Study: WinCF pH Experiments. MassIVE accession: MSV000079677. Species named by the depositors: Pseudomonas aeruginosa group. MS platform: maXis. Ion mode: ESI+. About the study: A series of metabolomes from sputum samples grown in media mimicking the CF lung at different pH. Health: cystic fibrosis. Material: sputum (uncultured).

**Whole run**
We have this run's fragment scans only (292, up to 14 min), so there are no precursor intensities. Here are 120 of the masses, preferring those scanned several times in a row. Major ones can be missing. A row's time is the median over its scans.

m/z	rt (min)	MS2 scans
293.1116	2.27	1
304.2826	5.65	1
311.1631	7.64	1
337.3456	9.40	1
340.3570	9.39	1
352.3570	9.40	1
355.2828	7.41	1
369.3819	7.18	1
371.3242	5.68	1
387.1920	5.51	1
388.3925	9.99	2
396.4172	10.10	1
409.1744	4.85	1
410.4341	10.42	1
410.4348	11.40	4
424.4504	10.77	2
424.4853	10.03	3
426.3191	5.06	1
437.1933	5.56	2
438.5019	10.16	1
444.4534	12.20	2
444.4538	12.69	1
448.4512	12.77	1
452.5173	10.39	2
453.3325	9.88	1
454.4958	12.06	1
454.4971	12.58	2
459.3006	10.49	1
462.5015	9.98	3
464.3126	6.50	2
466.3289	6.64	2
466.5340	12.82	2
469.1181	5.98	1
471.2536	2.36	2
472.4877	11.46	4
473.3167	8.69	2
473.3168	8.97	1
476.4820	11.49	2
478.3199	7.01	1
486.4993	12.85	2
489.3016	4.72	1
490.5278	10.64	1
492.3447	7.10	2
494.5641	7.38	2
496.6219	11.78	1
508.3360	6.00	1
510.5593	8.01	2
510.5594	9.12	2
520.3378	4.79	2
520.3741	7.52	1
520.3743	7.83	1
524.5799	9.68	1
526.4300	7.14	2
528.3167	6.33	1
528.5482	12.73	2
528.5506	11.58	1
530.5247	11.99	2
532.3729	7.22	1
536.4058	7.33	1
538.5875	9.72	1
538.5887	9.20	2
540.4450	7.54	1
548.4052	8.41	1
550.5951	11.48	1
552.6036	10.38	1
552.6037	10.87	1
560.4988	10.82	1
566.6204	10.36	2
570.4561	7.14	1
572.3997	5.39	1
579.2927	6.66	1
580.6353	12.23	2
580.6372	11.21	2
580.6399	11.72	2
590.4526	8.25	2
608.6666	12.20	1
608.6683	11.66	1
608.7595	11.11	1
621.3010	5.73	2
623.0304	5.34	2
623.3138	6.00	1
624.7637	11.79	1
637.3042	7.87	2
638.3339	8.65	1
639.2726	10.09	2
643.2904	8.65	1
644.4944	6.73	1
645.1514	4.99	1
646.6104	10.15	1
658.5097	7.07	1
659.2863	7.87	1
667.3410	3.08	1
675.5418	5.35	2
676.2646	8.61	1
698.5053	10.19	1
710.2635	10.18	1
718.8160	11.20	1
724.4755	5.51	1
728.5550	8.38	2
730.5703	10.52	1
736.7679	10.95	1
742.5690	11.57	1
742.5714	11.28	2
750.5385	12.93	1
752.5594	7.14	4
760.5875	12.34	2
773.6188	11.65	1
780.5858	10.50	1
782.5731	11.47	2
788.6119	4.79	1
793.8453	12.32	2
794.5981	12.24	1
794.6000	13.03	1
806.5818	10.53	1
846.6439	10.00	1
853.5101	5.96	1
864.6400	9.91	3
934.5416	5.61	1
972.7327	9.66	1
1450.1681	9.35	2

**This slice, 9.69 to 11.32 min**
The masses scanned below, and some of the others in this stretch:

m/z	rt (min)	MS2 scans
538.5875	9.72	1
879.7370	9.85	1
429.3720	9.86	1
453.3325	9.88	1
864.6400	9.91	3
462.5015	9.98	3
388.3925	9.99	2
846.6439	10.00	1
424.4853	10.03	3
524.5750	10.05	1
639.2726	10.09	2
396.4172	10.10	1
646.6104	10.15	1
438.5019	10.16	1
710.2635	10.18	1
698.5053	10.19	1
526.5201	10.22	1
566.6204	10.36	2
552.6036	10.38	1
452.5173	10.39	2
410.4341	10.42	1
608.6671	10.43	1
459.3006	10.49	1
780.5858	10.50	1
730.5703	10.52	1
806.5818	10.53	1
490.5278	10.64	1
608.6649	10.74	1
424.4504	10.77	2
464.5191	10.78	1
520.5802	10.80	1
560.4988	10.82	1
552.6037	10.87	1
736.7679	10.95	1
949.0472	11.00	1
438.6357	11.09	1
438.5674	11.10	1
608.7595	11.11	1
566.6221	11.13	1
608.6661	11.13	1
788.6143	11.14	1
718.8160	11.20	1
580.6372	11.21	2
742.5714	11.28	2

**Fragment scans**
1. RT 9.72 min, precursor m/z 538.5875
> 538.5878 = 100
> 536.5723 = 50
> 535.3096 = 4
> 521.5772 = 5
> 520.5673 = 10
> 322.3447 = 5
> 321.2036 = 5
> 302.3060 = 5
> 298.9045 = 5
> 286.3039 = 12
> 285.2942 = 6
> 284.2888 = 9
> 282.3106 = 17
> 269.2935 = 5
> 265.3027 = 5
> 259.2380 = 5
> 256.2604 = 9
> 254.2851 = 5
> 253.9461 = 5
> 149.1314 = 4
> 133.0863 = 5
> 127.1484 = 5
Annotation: Low-mass fragments fit 133.0863 C6H13O3+, 127.1484 C9H19+.

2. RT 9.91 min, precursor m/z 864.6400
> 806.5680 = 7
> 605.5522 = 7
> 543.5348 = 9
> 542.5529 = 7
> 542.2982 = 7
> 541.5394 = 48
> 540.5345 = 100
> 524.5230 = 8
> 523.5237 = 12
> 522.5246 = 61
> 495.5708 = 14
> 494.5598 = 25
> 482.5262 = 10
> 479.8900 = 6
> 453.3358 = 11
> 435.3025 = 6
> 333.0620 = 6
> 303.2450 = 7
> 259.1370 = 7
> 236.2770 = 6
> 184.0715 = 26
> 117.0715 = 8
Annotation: Neutral losses: C12H20O10 to 540.5345. Assigned product ions: 605.5522 C39H73O4+, 543.5348 C34H71O4+, 540.5345 C34H70NO3+, 522.5246 C34H68NO2+, 482.5262 C32H68NO+, 453.3358 C30H45O3+. C46H90NO13+; most likely C46H89NO13 as [M+H]+. No structure assigned. Class: Sphingolipids.

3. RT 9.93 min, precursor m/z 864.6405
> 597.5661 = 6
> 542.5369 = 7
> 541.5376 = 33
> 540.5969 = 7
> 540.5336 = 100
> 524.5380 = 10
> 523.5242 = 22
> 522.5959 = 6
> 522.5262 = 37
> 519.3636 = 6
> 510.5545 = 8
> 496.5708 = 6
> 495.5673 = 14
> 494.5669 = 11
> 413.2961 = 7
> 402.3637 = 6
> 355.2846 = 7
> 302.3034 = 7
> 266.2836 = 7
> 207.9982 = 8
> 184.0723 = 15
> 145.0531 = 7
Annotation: Neutral losses: C12H20O10 to 540.5336. Assigned product ions: 540.5336 C34H70NO3+, 524.5380 C34H70NO2+, 522.5262 C34H68NO2+, 494.5669 C34H72N+, 302.3034 C18H40NO2+, 266.2836 C18H36N+. C46H90NO13+; most likely C46H89NO13 as [M+H]+. No structure assigned.

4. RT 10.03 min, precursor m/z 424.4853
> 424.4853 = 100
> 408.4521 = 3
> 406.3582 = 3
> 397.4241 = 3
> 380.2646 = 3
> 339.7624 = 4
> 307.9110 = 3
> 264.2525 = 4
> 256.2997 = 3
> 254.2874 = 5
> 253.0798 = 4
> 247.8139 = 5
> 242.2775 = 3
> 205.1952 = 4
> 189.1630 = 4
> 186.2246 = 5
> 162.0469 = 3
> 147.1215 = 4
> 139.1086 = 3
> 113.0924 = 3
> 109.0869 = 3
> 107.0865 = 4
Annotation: Ion formula probably C29H62N+. This scan alone may not settle the call.

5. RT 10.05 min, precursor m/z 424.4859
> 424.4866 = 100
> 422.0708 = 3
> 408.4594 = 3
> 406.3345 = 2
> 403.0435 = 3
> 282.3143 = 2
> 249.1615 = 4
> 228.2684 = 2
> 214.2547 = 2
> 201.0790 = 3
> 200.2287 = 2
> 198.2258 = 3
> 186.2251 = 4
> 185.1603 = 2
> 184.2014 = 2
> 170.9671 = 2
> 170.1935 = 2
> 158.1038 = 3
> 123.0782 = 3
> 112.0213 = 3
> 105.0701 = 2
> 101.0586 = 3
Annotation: Ion formula probably C29H62N+. This scan alone may not settle the call.

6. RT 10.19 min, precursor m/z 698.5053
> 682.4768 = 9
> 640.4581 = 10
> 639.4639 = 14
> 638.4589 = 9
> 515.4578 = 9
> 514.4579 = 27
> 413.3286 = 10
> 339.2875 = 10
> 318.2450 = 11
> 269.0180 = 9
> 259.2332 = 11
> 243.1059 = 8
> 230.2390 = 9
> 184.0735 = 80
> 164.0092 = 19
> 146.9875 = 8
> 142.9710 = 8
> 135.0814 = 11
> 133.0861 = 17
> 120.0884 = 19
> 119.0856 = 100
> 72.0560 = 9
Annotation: Low-mass fragments fit 133.0861 C6H13O3+, 119.0856 C9H11+. Possible markers: 133.0861 (polyethylene glycol unit).

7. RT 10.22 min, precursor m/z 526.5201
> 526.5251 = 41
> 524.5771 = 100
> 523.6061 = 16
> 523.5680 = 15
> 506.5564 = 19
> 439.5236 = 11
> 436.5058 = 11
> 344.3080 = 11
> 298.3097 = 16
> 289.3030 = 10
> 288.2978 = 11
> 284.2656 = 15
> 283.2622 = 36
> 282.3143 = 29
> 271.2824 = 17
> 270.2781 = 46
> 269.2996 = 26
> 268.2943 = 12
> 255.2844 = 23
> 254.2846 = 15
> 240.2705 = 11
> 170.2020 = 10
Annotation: Fragment formulas: 283.2622 C18H35O2+, 270.2781 C17H36NO+. Ion formula probably C33H68NO3+.

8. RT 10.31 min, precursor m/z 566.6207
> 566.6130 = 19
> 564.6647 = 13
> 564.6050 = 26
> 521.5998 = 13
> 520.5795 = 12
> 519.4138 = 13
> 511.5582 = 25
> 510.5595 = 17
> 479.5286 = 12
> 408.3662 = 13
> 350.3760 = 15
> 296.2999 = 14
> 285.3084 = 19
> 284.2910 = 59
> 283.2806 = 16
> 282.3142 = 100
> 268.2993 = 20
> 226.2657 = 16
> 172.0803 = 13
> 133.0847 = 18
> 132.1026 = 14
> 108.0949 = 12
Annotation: Neutral losses: CH3NO to 521.5998, C2H6O to 520.5795, C4H8 to 510.5595. Ion formula probably C38H80NO+. This scan alone may not settle the call. Some main peaks are unassigned, so the spectrum may be mixed.

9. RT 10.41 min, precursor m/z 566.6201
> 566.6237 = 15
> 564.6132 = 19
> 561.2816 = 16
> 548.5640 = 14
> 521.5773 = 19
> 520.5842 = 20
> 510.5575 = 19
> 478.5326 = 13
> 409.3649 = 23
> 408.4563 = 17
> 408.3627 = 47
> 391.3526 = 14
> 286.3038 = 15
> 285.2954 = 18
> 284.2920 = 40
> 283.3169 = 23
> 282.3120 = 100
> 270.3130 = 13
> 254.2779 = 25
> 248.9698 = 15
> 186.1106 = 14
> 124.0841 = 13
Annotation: Neutral losses: C4H8 to 510.5575. Ion formula probably C38H80NO+. This scan alone may not settle the call. Some main peaks are unassigned, so the spectrum may be mixed.

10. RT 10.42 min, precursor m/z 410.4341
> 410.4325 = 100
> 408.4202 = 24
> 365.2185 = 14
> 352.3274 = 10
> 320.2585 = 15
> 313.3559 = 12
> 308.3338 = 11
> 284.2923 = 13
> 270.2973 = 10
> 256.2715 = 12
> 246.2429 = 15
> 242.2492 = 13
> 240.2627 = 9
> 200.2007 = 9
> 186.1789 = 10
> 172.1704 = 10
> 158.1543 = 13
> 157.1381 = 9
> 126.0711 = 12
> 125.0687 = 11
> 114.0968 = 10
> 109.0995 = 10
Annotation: Ion formula probably C27H56NO+. This scan alone may not settle the call.

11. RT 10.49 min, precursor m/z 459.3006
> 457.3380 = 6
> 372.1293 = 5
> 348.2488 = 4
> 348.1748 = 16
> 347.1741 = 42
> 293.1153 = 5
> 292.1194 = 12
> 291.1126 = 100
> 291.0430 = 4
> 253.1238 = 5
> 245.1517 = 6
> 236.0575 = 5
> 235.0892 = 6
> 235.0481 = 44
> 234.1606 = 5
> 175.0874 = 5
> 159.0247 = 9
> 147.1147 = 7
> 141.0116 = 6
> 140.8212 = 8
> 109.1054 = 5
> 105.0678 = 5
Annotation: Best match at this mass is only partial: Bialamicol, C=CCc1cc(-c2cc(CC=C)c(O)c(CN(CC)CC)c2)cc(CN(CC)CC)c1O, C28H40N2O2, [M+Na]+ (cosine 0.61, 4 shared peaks).

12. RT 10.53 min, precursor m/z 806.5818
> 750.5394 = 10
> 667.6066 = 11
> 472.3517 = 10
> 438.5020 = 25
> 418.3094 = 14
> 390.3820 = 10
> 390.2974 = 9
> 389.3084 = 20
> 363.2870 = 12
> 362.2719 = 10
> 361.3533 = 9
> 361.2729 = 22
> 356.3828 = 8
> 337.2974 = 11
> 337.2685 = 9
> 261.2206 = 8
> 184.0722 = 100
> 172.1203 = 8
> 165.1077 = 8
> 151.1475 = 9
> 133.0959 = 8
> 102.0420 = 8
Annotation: Low-mass fragments fit 151.1475 C11H19+, 133.0959 C5H13N2O2+.

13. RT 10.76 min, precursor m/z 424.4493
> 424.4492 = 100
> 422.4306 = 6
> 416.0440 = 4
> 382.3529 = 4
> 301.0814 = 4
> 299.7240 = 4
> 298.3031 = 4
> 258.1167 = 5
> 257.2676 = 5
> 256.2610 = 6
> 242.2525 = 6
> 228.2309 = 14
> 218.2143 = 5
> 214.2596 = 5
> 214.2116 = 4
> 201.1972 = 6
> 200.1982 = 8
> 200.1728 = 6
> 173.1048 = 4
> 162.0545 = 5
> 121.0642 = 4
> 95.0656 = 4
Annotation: Ion formula probably C28H58NO+. This scan alone may not settle the call.

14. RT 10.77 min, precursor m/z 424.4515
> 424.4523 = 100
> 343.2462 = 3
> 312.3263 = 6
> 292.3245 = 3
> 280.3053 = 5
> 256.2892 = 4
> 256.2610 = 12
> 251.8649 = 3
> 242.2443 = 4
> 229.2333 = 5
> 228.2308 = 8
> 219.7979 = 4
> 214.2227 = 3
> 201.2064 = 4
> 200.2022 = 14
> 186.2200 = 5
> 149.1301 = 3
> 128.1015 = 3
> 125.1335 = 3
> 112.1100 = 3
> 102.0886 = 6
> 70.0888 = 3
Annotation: Ion formula probably C28H58NO+. This scan alone may not settle the call.

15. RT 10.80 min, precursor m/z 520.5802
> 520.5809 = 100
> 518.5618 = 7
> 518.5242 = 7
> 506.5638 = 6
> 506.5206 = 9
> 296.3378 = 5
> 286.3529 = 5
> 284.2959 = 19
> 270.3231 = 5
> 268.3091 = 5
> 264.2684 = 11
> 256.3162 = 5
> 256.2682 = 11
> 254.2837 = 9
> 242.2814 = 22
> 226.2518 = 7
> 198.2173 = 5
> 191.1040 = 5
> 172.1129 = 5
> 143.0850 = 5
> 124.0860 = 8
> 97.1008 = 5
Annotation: Low-mass fragments fit 172.1129 C12H14N+, 143.0850 C11H11+, 97.1008 C7H13+.

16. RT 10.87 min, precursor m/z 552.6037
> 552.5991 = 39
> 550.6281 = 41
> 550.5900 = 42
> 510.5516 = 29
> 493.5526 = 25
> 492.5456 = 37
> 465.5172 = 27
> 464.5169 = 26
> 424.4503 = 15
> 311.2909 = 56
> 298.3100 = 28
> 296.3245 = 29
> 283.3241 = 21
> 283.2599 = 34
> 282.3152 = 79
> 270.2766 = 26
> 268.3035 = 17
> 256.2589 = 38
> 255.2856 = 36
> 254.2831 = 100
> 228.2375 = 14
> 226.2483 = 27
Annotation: Unassigned.

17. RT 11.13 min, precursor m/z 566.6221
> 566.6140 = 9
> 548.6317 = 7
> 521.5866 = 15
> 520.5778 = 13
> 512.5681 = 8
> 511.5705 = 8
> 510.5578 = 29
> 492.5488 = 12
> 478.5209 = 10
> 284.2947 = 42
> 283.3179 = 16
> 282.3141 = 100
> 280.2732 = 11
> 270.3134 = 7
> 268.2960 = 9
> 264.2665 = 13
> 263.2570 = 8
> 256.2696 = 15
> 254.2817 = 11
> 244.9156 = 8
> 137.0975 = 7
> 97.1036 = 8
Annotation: Neutral losses: C2H6O to 520.5778, C4H8 to 510.5578. Fragments: 284.2947 C18H38NO+, 282.3141 C19H40N+. Ion formula probably C38H80NO+.
Structure candidates for C38H79NO [M+H]+, most likely first:
- 38-aminooctatriacontan-1-ol, NCCCCCCCCCCCCCCCCCCCCCCCCCCCCCCCCCCCCCCO, p=13%
- N-ethoxy-N-octadecyloctadecan-1-amine, CCCCCCCCCCCCCCCCCCN(CCCCCCCCCCCCCCCCCC)OCC, p=5%
- none of these, p=82%

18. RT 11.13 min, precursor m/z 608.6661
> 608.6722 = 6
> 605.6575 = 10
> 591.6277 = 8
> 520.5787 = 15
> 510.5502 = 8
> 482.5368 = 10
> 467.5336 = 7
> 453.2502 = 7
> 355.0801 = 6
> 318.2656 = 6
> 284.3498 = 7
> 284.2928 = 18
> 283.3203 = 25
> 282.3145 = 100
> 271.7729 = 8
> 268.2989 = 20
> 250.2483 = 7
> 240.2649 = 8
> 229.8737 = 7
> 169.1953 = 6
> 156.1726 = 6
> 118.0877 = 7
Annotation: Ion formula probably C41H86NO+. This scan alone may not settle the call.

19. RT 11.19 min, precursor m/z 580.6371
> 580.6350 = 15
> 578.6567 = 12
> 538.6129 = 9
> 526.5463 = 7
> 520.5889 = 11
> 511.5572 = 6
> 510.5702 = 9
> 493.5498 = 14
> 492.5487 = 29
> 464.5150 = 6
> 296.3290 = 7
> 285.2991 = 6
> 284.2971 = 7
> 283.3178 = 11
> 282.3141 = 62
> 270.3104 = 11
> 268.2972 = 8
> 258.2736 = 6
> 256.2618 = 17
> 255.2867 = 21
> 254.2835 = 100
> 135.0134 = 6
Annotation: Fragments: 492.5487 C34H70N+, 296.3290 C20H42N+, 282.3141 C19H40N+, 256.2618 C16H34NO+, 254.2835 C17H36N+. Ion formula probably C39H82NO+.

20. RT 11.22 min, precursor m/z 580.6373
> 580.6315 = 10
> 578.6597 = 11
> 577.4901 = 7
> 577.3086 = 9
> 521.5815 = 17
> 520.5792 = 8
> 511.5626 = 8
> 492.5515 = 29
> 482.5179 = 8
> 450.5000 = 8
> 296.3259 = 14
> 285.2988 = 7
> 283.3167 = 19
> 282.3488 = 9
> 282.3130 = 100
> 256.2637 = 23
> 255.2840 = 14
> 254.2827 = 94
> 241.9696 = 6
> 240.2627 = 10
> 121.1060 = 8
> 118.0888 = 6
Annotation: Assigned ions: 492.5515 C34H70N+, 450.5000 C31H64N+, 256.2637 C16H34NO+, 254.2827 C17H36N+. Ion formula probably C39H82NO+.

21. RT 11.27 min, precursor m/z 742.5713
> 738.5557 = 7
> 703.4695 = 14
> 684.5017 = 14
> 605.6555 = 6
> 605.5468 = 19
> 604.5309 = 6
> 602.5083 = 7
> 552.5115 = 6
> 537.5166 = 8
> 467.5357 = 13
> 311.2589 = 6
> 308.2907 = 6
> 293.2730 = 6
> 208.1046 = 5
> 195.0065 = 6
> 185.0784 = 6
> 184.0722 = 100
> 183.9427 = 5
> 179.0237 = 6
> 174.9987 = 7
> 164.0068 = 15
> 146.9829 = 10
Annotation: Fragments: 605.5468 C39H73O4+, 604.5309 C38H70NO4+, 311.2589 C19H35O3+. Probably PC O-34:3, C42H80NO7P, as [M+H]+.

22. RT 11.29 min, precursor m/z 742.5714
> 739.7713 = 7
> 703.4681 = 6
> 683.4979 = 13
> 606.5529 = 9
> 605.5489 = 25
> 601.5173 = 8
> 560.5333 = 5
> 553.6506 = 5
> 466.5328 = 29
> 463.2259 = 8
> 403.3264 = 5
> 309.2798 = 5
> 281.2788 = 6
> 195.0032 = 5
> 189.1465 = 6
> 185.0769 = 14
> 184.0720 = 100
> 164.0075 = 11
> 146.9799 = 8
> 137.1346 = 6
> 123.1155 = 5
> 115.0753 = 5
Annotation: Neutral losses: C3H9N to 683.4979. Assigned ions: 683.4979 C39H72O7P+, 605.5489 C39H73O4+, 466.5328 C32H68N+. C42H81NO7P+; most likely C42H80NO7P as [M+H]+. No structure assigned.

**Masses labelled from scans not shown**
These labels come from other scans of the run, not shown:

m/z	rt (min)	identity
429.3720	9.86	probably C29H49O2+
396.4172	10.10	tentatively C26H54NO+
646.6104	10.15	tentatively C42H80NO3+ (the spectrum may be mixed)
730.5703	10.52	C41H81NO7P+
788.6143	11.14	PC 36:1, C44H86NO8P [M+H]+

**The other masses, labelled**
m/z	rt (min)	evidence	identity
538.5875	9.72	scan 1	unassigned
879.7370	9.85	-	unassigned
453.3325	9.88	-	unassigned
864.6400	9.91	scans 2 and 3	probably C46H89NO13 [M+H]+
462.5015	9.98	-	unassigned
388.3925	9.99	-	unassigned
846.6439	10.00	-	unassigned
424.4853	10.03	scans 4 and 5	tentatively C29H62N+
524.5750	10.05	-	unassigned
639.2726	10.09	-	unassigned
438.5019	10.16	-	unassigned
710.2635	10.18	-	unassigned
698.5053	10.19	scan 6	unassigned
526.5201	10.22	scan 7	tentatively C33H68NO3+
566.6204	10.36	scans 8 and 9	tentatively C38H80NO+ (the spectrum may be mixed)
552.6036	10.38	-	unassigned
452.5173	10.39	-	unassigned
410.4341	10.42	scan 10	tentatively C27H56NO+
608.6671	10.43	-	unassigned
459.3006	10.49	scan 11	unassigned
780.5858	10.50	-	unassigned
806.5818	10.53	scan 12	unassigned
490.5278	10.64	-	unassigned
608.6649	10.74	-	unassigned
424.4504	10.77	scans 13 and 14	tentatively C28H58NO+
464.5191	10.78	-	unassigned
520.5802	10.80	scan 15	unassigned
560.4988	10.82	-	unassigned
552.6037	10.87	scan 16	unassigned
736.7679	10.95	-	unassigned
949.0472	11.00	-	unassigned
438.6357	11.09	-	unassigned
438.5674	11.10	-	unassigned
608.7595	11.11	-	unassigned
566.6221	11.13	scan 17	tentatively C38H80NO+
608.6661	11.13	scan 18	tentatively C41H86NO+
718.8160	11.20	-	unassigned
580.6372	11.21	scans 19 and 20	tentatively C39H82NO+
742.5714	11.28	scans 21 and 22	likely PC O-34:3, C42H80NO7P [M+H]+